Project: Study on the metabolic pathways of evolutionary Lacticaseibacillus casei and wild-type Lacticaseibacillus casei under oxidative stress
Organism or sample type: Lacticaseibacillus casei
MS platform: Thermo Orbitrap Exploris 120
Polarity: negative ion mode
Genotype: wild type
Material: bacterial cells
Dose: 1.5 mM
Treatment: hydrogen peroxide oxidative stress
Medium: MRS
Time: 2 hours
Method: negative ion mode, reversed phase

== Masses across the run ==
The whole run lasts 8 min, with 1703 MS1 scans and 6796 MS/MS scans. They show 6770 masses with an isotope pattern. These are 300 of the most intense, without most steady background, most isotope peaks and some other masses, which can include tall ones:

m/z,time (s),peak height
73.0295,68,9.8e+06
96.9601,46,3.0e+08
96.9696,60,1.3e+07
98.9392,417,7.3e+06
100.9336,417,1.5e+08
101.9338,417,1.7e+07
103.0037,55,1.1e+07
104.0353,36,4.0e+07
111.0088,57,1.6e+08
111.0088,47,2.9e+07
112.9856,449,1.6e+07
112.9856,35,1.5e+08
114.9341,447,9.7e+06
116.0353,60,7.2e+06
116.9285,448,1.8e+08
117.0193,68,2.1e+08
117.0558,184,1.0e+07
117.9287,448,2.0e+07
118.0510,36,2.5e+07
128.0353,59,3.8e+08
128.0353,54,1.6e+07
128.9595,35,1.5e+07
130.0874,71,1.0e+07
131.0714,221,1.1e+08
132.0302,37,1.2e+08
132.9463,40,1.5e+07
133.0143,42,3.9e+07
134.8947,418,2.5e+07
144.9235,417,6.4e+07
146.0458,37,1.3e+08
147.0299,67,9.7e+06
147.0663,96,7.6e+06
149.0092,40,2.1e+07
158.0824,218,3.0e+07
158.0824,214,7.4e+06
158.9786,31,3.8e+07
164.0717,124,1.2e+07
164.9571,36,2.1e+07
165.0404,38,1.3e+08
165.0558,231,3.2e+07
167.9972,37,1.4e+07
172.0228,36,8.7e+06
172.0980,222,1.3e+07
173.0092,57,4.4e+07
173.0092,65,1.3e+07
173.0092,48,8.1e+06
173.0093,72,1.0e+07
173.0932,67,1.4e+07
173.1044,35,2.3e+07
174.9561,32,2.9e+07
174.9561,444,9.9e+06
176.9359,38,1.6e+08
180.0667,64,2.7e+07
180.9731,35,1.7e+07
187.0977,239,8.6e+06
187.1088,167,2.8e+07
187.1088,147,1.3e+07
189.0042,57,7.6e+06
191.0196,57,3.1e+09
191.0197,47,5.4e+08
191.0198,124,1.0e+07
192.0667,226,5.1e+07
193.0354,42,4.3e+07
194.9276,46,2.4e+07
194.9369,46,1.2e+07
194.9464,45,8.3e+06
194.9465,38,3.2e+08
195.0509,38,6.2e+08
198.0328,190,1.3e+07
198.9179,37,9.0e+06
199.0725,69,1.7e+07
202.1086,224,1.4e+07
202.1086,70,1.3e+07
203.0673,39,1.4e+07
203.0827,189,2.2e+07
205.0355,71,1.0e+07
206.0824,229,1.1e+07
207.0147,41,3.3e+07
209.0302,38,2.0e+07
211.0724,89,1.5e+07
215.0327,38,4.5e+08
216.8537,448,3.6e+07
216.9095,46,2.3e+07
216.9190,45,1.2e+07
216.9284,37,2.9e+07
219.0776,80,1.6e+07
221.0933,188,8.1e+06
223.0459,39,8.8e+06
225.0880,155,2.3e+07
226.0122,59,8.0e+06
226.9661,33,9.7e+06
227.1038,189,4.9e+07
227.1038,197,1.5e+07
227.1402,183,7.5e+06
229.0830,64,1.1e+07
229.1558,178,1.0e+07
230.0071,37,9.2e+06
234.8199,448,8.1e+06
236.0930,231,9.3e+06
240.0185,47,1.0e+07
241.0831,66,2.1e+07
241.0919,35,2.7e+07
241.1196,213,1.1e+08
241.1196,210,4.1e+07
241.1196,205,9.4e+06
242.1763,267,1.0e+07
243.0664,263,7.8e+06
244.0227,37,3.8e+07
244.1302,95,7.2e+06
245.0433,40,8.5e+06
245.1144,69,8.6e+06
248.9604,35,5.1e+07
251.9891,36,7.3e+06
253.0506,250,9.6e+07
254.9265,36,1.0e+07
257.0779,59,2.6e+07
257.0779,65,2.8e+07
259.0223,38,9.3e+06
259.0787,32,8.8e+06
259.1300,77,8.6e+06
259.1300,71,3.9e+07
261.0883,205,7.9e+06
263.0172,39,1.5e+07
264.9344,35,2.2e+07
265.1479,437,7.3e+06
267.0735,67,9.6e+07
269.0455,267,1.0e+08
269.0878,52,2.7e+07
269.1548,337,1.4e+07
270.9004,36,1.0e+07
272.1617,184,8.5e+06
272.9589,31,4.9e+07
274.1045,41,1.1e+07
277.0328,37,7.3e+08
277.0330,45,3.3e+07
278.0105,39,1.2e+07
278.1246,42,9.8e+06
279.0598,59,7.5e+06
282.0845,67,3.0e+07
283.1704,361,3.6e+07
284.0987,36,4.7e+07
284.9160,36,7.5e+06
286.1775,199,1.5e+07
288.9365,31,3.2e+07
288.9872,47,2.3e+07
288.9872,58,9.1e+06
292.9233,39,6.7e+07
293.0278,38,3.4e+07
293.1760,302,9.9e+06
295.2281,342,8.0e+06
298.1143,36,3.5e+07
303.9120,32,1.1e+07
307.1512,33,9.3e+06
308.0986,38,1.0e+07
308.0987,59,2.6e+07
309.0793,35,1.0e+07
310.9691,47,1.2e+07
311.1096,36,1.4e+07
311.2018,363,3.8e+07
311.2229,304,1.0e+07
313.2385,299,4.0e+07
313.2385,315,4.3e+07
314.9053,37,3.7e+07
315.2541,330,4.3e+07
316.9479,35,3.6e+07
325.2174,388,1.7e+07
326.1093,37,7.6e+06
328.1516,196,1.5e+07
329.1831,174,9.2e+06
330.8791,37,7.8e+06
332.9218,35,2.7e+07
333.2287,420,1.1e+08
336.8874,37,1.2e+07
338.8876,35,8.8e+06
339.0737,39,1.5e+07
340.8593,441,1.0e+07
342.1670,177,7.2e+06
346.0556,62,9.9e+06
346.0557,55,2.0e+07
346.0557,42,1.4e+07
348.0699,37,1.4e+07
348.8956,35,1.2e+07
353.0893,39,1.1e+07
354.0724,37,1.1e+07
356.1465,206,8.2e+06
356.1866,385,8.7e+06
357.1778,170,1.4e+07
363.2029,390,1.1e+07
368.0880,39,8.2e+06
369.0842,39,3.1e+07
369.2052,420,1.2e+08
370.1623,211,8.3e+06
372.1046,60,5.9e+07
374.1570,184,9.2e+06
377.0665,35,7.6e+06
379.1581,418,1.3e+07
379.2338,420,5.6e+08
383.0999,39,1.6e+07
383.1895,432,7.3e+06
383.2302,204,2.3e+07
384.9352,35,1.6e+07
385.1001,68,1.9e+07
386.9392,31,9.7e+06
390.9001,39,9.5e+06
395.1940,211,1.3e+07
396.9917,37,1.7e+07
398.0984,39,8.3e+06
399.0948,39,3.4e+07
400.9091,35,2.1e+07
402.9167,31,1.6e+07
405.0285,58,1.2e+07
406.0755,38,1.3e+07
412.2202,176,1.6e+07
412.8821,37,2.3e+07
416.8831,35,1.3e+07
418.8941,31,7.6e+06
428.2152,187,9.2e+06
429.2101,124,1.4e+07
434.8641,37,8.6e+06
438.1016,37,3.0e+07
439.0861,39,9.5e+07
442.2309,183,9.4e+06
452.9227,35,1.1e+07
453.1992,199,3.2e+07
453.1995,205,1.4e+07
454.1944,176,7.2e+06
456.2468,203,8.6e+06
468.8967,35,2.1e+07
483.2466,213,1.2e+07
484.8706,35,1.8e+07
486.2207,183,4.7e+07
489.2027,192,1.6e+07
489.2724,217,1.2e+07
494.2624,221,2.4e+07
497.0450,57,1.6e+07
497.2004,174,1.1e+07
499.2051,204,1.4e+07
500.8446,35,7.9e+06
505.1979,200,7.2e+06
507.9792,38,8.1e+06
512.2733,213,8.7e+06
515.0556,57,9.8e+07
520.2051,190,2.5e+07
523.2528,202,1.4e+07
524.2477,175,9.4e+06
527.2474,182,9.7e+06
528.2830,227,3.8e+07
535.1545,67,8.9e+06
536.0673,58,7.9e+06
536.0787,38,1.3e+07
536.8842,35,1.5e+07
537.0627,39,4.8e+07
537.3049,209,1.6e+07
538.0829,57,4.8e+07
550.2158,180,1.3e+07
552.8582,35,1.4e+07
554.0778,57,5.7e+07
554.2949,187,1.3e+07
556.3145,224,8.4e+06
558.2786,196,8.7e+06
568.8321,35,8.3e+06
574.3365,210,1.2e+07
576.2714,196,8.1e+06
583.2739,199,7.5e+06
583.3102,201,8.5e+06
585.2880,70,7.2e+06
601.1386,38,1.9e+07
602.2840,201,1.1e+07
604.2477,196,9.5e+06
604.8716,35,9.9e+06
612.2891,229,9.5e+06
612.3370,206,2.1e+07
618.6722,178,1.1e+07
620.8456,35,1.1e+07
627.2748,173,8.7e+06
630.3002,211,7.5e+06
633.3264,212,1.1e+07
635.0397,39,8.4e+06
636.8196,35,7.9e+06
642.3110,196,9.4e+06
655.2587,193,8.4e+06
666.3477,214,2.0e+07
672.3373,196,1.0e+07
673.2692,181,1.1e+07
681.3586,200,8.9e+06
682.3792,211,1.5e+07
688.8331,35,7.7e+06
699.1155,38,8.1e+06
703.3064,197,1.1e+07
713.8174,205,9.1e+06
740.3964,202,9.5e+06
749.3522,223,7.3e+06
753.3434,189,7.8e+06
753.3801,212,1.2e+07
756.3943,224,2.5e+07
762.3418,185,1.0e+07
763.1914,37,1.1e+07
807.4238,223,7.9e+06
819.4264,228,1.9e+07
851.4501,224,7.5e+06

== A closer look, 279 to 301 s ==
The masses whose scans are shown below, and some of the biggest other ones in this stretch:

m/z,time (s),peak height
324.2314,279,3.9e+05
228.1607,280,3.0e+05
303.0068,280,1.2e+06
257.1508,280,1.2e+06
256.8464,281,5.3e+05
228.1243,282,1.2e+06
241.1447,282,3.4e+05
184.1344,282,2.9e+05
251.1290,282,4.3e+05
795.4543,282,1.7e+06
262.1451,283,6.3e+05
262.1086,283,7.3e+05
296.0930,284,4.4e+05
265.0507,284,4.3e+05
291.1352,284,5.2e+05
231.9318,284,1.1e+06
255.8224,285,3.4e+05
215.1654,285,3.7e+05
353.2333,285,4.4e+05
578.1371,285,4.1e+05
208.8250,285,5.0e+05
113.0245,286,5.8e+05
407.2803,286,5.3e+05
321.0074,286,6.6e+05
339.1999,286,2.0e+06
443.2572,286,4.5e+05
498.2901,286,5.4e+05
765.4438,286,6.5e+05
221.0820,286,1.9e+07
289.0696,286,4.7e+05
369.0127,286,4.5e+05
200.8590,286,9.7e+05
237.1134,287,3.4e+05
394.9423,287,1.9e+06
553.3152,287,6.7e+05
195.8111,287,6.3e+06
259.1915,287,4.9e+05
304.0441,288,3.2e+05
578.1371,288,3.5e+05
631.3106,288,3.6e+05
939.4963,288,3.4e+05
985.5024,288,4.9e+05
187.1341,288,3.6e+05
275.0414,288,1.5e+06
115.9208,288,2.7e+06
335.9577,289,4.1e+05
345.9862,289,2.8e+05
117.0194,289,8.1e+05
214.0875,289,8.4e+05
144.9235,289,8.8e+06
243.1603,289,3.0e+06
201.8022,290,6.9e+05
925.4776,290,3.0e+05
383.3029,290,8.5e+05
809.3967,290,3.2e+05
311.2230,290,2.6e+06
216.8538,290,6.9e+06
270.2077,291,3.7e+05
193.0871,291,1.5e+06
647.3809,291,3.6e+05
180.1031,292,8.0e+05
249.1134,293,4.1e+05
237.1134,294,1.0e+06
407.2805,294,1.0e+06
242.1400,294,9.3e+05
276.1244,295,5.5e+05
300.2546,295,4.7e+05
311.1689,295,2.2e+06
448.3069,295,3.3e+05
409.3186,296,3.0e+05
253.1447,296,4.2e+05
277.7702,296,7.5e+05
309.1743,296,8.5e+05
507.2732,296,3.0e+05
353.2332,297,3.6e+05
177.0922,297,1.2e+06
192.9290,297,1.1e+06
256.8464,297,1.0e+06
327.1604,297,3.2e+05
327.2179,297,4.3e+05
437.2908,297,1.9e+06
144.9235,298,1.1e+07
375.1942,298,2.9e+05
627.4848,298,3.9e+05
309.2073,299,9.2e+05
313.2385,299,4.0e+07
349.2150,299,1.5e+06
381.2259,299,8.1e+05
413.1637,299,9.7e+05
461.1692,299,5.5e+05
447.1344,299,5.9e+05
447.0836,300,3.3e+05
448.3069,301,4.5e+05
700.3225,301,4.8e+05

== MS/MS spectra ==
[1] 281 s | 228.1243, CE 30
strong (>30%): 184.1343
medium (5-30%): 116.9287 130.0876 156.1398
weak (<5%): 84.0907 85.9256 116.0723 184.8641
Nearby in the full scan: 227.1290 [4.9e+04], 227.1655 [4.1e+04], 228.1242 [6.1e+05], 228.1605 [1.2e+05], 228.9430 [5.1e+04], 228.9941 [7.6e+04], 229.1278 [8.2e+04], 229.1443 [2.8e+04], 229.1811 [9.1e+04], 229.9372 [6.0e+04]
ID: C11H18NO4-; most likely C11H19NO4 as [M-H]-. No structure assigned. Class: Carboxylic acids and derivatives.
Peak formulas, by exact mass: 130.0876: C6H12NO2- (C5H6O2 lost); 156.1398: C9H18NO- (C2O3 lost); 184.1343: C10H18NO2- (CO2 lost)

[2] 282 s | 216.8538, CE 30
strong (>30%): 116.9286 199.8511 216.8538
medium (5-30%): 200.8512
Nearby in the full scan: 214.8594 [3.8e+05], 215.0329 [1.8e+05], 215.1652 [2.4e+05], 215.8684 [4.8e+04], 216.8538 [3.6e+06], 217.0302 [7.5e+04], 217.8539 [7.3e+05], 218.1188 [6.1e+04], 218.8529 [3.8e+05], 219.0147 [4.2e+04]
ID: Reads as inorganic or metal-containing ion.

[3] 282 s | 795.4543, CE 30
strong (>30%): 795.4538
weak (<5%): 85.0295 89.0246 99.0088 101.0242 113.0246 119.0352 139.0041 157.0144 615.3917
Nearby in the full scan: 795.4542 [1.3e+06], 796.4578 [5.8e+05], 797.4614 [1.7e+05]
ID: C42H67O14-; most likely C42H68O14 as [M-H]-. No structure assigned. Class: Prenol lipids.
Peak formulas, by exact mass: 85.0295: C4H5O2-; 89.0246: C3H5O3-; 99.0088: C4H3O3-; 101.0242: C4H5O3-; 113.0246: C5H5O3-; 119.0352: C4H7O4-; 157.0144: C6H5O5-; 615.3917: C36H55O8-; 795.4538: C42H67O14- precursor

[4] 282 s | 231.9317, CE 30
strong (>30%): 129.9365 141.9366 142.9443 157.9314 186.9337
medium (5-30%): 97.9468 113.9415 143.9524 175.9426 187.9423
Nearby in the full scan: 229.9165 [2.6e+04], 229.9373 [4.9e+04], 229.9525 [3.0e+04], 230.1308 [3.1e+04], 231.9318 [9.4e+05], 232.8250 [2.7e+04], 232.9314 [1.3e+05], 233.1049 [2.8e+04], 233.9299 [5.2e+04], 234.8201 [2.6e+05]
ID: Reads as inorganic or metal-containing ion.

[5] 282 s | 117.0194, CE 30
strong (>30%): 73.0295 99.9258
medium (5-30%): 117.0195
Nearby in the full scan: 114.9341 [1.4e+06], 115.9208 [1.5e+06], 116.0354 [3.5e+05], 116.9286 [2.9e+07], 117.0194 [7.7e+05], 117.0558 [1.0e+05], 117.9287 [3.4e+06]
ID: The ion is C4H5O4-. The spectrum may be mixed.

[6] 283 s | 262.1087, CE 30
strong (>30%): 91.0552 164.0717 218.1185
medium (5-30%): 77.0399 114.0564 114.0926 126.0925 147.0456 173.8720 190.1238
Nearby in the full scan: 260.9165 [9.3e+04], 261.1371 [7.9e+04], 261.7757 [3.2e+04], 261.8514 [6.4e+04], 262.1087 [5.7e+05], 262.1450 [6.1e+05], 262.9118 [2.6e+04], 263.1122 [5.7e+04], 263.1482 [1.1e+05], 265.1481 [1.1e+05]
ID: C14H16NO4-; most likely C14H17NO4 as [M-H]-. No structure assigned. Class: Carboxylic acids and derivatives.
Peak formulas, by exact mass: 77.0399: C6H5-; 91.0552: C7H7-; 114.0564: C5H8NO2-; 114.0926: C6H12NO-; 126.0925: C7H12NO-; 147.0456: C9H7O2-; 164.0717: C9H10NO2- (C5H6O2 lost); 190.1238: C12H16NO- (C2O3 lost); 218.1185: C13H16NO2- (CO2 lost)
Chance of each structure for C14H17NO4 [M-H]-: 2-(2-oxopentanoylamino)-3-phenylpropanoic acid, CCCC(=O)C(=O)NC(Cc1ccccc1)C(=O)O: 0.14; CC(C)C(=O)C(=O)NC(Cc1ccccc1)C(=O)O (in silico): 0.06; none of these: 0.80

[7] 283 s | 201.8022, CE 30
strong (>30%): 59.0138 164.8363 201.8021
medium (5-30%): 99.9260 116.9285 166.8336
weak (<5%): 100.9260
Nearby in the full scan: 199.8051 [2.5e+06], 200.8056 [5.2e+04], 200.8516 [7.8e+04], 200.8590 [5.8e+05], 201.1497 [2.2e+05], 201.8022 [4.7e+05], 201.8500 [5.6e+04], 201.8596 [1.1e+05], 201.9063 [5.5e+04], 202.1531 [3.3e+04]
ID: Reads as inorganic or metal-containing ion. The spectrum may be mixed.

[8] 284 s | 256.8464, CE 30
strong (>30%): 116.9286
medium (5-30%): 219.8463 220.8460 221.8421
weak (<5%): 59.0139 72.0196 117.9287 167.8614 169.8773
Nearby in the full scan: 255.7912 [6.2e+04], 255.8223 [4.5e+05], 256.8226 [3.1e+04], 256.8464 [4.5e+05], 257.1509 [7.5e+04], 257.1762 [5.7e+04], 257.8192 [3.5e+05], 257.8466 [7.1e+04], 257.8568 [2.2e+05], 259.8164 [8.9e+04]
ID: Reads as inorganic or metal-containing ion.

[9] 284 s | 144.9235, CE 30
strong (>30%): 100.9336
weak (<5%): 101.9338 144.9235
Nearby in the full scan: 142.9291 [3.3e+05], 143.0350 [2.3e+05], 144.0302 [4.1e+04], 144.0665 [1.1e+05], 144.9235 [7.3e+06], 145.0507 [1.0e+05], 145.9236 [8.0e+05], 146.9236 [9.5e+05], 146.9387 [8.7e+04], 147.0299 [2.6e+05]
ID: Reads as inorganic or metal-containing ion. A better scan would help confirm this.

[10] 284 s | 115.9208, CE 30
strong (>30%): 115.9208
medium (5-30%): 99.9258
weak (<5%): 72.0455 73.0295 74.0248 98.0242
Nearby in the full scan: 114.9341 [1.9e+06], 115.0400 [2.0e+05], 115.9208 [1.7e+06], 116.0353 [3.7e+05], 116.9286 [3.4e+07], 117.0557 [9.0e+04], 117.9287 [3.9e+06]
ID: Formula: undetermined. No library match.

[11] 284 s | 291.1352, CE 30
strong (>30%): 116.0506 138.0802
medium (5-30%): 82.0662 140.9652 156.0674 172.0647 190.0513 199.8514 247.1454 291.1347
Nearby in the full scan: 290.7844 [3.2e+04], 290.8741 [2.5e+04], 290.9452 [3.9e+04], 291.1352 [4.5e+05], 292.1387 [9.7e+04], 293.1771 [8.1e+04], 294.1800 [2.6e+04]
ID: C15H19N2O4-; most likely C15H20N2O4 as [M-H]-. No structure assigned.
Peak formulas, by exact mass: 82.0662: C5H8N-; 116.0506: C8H6N-; 138.0802: C7H10N2O-•; 156.0674: C7H10NO3-; 172.0647: C10H8N2O-•; 190.0513: C10H8NO3-; 247.1454: C14H19N2O2- (CO2 lost); 291.1347: C15H19N2O4- precursor
Chance of each structure for C15H20N2O4 [M-H]-: CC(C)CC(=NO)C(=O)NC(Cc1ccccc1)C(=O)O: 0.35; none of these: 0.65

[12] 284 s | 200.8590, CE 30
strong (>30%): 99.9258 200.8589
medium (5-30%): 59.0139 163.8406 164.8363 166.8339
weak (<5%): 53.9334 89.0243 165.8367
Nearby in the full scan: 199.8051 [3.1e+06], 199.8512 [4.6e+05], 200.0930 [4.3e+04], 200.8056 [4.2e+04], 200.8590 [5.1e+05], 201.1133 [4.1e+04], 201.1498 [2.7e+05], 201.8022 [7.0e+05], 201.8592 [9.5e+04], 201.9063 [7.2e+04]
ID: Reads as inorganic or metal-containing ion. The spectrum may be mixed.

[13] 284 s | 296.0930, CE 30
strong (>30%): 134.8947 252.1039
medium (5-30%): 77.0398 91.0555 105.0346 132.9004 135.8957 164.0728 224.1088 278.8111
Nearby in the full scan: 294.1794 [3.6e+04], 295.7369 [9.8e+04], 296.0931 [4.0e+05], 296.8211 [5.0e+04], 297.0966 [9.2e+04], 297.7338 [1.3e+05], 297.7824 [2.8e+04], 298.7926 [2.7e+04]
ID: Tentative composition C17H14NO4-.

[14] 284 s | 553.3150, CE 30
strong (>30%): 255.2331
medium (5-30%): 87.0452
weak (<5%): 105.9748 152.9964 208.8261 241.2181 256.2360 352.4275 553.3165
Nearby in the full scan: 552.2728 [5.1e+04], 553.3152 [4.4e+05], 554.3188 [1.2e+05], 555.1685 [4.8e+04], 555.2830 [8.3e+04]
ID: Tentative composition C26H50O10P-.
Peak formulas, by exact mass: 87.0452: C4H7O2-; 255.2331: C16H31O2-; 553.3165: C26H50O10P- precursor

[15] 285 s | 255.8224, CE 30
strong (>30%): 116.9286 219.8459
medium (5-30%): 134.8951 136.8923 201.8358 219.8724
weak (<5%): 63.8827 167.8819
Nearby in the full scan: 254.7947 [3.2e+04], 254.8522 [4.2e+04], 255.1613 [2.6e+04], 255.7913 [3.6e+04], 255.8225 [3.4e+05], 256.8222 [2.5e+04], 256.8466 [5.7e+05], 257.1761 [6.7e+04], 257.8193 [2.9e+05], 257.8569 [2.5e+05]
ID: Reads as inorganic or metal-containing ion.

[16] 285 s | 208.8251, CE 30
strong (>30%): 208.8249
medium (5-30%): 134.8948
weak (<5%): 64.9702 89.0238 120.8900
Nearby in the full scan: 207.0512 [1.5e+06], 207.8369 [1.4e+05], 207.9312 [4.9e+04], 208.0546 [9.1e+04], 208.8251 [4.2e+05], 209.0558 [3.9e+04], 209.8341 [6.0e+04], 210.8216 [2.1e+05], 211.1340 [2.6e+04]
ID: Reads as inorganic or metal-containing ion.

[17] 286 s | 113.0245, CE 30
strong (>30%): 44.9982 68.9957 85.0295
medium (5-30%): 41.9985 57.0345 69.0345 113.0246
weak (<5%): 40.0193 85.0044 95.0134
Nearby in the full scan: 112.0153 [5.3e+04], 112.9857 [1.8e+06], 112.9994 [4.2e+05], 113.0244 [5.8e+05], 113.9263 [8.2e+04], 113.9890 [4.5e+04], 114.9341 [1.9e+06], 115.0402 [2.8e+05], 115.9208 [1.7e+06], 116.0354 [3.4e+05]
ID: The ion is C5H5O3-. Possibly formed in the source. The spectrum may be mixed.
Peak formulas, by exact mass: 44.9982: CHO2- (C4H4O lost); 57.0345: C3H5O- (C2O2 lost); 69.0345: C4H5O- (CO2 lost); 85.0295: C4H5O2- (CO lost); 113.0246: C5H5O3- precursor

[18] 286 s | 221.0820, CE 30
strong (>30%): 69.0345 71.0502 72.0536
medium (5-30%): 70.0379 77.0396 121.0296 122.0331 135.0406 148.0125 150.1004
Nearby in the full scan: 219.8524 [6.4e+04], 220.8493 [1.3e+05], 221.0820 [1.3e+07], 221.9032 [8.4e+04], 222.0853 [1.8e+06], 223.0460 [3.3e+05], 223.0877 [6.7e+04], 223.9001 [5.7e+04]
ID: [M-H]- of C12H14O4; best candidate, uncertain: Monobutyl phthalate, CCCCOC(=O)c1ccccc1C(=O)O.
Peak formulas, by exact mass: 69.0345: C4H5O-; 71.0502: C4H7O-; 77.0396: C6H5-; 121.0296: C7H5O2-
Chance of each structure for C12H14O4 [M-H]-: Monobutyl phthalate, CCCCOC(=O)c1ccccc1C(=O)O: 0.57; Diethyl phthalate, CCOC(=O)c1ccccc1C(=O)OCC: 0.05; none of these: 0.38

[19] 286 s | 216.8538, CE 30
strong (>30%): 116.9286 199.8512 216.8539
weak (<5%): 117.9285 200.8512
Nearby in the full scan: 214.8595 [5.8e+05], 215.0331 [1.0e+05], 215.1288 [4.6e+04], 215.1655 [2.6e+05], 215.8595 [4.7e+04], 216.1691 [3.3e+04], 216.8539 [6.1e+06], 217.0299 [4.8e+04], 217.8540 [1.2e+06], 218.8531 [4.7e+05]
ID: Reads as inorganic or metal-containing ion.

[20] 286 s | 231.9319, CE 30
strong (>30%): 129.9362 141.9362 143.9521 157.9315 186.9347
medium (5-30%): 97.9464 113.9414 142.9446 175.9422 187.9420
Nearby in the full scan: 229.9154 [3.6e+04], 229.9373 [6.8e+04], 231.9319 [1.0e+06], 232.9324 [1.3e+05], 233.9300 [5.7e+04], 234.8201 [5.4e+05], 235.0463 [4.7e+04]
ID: Reads as inorganic or metal-containing ion.

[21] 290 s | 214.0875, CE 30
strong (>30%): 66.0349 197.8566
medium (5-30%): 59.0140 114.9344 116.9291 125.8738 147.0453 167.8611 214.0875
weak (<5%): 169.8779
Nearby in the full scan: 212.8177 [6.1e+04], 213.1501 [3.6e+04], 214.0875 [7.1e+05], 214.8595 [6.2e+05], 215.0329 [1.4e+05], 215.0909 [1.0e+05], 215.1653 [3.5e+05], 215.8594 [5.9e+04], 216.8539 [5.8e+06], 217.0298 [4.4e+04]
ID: C13H12NO2-; most likely C13H13NO2 as [M-H]-. No structure assigned.
Peak formulas, by exact mass: 59.0140: C2H3O2-; 66.0349: C4H4N-; 147.0453: C9H7O2- (C4H5N lost); 214.0875: C13H12NO2- precursor
Chance of each structure for C13H13NO2 [M-H]-: 3-phenyl-2-pyrrolylpropanoic acid, O=C(O)C(Cc1ccccc1)n1cccc1: 0.15; 3-phenyl-3-pyrrol-1-ylpropanoic acid, O=C(O)CC(c1ccccc1)n1cccc1: 0.08; none of these: 0.77

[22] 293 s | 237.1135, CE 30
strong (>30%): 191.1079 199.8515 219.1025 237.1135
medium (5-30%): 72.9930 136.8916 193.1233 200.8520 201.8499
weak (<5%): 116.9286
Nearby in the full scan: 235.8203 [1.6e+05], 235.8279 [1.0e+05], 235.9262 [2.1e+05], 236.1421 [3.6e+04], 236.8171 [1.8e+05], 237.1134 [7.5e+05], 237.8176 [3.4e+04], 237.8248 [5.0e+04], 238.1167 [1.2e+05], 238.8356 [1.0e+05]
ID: The ion is C13H17O4-.
Peak formulas, by exact mass: 72.9930: C2HO3-; 191.1079: C12H15O2- (CH2O2 lost); 193.1233: C12H17O2- (CO2 lost); 219.1025: C13H15O3- (H2O lost); 237.1135: C13H17O4- precursor

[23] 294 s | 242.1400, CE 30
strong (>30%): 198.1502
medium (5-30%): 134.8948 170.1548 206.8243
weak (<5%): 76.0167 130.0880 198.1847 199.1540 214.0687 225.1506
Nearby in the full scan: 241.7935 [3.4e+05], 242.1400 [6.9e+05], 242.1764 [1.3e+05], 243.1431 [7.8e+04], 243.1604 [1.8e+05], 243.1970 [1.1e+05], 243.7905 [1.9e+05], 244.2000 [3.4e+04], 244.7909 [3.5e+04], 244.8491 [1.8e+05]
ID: C12H20NO4-; most likely C12H21NO4 as [M-H]-. No structure assigned. Class: Carboxylic acids and derivatives.
Peak formulas, by exact mass: 130.0880: C6H12NO2-; 170.1548: C10H20NO- (C2O3 lost); 198.1502: C11H20NO2- (CO2 lost)

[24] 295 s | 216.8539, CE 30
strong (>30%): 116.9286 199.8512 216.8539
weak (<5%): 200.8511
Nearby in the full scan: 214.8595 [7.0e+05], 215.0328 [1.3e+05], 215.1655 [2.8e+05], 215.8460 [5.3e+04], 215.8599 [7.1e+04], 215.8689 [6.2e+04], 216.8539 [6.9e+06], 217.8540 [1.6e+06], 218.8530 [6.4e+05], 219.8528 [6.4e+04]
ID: Reads as inorganic or metal-containing ion.

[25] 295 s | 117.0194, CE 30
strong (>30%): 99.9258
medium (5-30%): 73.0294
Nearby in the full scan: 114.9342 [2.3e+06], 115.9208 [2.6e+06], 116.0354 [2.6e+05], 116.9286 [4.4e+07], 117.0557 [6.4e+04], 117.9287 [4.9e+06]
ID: The ion is C4H5O4-. The spectrum may be mixed.

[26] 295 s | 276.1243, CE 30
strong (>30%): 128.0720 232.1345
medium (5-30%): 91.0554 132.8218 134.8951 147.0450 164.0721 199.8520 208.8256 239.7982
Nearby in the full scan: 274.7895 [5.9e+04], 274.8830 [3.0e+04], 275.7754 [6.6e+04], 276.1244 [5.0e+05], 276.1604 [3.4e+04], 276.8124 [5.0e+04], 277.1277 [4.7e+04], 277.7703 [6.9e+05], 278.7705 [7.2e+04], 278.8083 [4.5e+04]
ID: C15H18NO4-; most likely C15H19NO4 as [M-H]-. No structure assigned.
Peak formulas, by exact mass: 91.0554: C7H7-; 128.0720: C6H10NO2-; 147.0450: C9H7O2-; 164.0721: C9H10NO2-; 232.1345: C14H18NO2- (CO2 lost)
Chance of each structure for C15H19NO4 [M-H]-: CC(C)CC(=O)C(=O)NC(Cc1ccccc1)C(=O)O (in silico): 0.14; CCC(C)C(=O)C(=O)NC(Cc1ccccc1)C(=O)O (in silico): 0.04; none of these: 0.82

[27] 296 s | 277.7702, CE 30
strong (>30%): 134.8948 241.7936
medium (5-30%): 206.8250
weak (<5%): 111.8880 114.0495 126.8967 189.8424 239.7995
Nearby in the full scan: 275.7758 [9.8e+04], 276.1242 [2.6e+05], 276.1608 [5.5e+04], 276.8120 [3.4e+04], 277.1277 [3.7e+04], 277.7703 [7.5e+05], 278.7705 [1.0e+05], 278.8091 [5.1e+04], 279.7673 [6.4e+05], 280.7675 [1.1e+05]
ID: Reads as inorganic or metal-containing ion.

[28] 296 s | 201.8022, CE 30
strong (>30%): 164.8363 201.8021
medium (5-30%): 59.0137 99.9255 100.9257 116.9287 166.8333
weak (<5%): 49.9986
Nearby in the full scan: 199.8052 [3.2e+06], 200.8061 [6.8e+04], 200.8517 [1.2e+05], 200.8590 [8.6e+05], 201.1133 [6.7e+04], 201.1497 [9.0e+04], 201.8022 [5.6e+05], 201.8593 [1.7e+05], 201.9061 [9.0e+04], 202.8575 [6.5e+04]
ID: Reads as inorganic or metal-containing ion.

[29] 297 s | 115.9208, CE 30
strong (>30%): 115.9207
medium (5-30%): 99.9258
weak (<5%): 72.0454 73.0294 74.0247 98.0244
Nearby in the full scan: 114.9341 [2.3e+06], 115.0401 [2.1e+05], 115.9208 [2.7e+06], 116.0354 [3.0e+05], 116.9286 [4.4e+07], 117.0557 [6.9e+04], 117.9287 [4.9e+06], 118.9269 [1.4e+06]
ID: Formula: undetermined. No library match.

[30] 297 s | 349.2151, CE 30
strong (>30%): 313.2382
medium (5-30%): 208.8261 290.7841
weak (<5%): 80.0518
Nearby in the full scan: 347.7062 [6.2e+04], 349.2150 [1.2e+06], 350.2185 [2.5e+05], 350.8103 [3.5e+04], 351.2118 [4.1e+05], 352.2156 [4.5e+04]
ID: C18H34ClO4-; most likely C18H34O4 as [M+Cl]-. No structure assigned. Class: Fatty Acyls.
Peak formulas, by exact mass: 313.2382: C18H33O4- (HCl lost)

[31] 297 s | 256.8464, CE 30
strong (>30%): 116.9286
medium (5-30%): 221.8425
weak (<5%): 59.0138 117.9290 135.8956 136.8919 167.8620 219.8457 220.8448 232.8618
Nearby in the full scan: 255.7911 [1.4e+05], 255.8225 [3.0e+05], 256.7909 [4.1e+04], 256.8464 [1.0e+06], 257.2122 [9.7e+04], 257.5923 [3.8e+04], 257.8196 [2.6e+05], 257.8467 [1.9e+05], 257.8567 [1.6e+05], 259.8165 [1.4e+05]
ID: Reads as inorganic or metal-containing ion.

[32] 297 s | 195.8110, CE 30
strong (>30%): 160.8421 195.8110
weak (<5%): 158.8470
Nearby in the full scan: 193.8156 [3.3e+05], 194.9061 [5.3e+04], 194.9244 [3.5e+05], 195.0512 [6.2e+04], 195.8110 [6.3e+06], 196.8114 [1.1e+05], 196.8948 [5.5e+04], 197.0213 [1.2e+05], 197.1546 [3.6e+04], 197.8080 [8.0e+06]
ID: Reads as inorganic or metal-containing ion.

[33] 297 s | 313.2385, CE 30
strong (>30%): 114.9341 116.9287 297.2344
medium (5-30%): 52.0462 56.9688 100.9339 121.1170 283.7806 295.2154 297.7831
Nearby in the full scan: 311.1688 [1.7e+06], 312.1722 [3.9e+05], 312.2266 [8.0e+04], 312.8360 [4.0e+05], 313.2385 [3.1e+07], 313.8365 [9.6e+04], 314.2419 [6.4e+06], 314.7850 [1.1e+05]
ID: Appears at about the same time as scan 30, and the two masses fit one molecule, C18H34O4, as [M+Cl]- there and [M-H]- here. That would make the ion C18H33O4-.

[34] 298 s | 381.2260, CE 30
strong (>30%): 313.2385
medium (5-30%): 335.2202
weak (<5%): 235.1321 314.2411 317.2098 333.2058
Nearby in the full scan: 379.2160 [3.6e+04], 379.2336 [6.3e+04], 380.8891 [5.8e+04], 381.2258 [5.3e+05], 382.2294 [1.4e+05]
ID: Comes out with scan 30, and the two masses fit one molecule, C18H34O4, as [M+Cl]- there and [M-H+HCOONa]- here. That would make the ion C19H34NaO6-.
Peak formulas, by exact mass: 313.2385: C18H33O4- (CHNaO2 lost); 335.2202: C18H32NaO4- (CH2O2 lost)

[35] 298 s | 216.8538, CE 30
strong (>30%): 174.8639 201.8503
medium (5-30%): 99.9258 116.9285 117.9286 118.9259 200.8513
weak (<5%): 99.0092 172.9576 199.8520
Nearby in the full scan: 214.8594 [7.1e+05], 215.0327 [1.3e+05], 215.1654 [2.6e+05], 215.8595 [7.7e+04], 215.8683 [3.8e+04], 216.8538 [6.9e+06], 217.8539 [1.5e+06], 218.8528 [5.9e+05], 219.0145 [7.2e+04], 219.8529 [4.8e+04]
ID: Reads as inorganic or metal-containing ion.

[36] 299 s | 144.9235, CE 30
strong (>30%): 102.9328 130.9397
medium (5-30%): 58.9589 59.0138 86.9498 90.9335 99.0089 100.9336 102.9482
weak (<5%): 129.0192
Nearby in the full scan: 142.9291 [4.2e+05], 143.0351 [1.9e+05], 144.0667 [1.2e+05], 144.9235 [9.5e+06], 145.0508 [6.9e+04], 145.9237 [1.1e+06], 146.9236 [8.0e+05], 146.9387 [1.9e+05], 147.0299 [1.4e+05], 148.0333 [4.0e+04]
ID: Reads as inorganic or metal-containing ion.

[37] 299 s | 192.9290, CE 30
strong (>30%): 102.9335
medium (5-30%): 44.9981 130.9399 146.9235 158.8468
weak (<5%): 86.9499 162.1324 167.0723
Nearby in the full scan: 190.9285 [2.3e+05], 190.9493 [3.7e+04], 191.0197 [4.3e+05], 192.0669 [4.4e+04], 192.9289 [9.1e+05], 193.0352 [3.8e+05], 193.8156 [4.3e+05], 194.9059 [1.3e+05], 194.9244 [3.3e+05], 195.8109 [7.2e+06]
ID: Reads as inorganic or metal-containing ion.

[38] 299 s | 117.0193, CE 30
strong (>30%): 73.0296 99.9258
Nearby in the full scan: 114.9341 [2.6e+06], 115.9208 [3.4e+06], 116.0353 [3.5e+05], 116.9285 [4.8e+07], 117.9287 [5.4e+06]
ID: The ion is C4H5O4-. The spectrum may be mixed.

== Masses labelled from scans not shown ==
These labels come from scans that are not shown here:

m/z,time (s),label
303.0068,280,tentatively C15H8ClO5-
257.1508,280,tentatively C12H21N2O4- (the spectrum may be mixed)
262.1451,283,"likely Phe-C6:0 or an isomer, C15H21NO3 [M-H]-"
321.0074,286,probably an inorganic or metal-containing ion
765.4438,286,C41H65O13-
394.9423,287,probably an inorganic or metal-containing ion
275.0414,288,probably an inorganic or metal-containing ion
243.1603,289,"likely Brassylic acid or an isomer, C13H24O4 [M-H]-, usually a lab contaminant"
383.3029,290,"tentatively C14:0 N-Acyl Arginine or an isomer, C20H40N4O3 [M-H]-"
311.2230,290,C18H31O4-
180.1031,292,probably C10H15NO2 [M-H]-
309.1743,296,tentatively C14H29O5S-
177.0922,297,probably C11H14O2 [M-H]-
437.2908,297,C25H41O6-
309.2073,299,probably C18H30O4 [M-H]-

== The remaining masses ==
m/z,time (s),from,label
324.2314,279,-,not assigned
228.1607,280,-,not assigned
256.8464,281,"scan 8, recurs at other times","probably an inorganic or metal-containing ion (perhaps background, or a peak's tail)"
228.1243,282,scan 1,probably C11H19NO4 [M-H]-
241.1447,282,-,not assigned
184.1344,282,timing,probably an in-source fragment of the molecule that gives 228.1243 (C11H19NO4)
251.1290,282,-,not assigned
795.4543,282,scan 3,probably C42H68O14 [M-H]-
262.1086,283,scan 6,probably C14H17NO4 [M-H]-
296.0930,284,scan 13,tentatively C17H14NO4-
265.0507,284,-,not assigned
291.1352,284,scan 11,probably C15H20N2O4 [M-H]-
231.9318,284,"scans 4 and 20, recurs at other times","probably an inorganic or metal-containing ion (perhaps background, or a peak's tail)"
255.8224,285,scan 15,probably an inorganic or metal-containing ion
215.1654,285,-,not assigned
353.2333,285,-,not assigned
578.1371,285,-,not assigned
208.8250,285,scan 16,probably an inorganic or metal-containing ion
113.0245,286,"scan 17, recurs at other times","C5H5O3- (the spectrum may be mixed) (perhaps background, or a peak's tail)"
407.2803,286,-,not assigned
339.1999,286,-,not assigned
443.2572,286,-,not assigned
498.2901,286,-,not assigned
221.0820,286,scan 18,"tentatively Monobutyl phthalate, C12H14O4 [M-H]-, usually a lab contaminant"
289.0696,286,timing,"probably [M-H+HCOONa]- of the molecule that gives 221.0820 (tentatively Monobutyl phthalate), usually a lab contaminant"
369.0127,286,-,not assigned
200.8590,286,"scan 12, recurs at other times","probably an inorganic or metal-containing ion (perhaps background, or a peak's tail)"
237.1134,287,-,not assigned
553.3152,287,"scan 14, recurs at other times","tentatively C26H50O10P- (perhaps background, or a peak's tail)"
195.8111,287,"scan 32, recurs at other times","probably an inorganic or metal-containing ion (perhaps background, or a peak's tail)"
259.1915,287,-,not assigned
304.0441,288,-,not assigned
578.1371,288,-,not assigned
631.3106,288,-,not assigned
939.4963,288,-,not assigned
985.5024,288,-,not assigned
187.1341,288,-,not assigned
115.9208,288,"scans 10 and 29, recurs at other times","not assigned (perhaps background, or a peak's tail)"
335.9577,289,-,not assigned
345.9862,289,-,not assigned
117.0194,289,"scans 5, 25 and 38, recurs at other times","probably C4H5O4- (the spectrum may be mixed) (perhaps background, or a peak's tail)"
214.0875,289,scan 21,probably C13H13NO2 [M-H]-
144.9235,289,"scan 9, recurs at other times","probably an inorganic or metal-containing ion (perhaps background, or a peak's tail)"
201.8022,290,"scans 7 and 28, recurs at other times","probably an inorganic or metal-containing ion (perhaps background, or a peak's tail)"
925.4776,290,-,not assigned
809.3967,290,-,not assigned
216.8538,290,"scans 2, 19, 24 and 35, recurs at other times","probably an inorganic or metal-containing ion (perhaps background, or a peak's tail)"
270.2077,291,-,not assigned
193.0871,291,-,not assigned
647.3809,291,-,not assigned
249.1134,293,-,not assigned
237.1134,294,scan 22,C13H17O4-
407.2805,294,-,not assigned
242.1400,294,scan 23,probably C12H21NO4 [M-H]-
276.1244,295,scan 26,probably C15H19NO4 [M-H]-
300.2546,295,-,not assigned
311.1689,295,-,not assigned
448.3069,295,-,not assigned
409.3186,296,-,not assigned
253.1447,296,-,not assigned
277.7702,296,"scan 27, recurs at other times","probably an inorganic or metal-containing ion (perhaps background, or a peak's tail)"
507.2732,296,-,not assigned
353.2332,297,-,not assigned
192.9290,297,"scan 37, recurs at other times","probably an inorganic or metal-containing ion (perhaps background, or a peak's tail)"
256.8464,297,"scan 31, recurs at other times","probably an inorganic or metal-containing ion (perhaps background, or a peak's tail)"
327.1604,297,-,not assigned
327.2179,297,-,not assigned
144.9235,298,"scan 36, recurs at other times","probably an inorganic or metal-containing ion (perhaps background, or a peak's tail)"
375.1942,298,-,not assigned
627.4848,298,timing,probably [2M-H]- of the molecule that gives 349.2150 (C18H34O4)
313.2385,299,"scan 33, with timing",probably [M-H]- of the molecule that gives 349.2150 (C18H34O4)
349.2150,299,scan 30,probably C18H34O4 [M+Cl]-
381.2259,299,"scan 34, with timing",probably [M-H+HCOONa]- of the molecule that gives 349.2150 (C18H34O4)
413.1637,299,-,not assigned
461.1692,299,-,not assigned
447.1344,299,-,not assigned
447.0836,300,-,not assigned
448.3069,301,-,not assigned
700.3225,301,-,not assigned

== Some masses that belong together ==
- At 282 s, 2 masses probably come from one molecule, C11H19NO4: 228.1243 [M-H]- and 184.1344 fragment.
- At 286 s, 2 masses probably come from one molecule, tentatively Monobutyl phthalate (C12H14O4), usually a lab contaminant: 221.0820 [M-H]- and 289.0696 [M-H+HCOONa]-.
- At 299 s, 4 masses probably come from one molecule, C18H34O4: 349.2150 [M+Cl]-, 313.2385 [M-H]-, 381.2259 [M-H+HCOONa]- and 627.4848 [2M-H]-.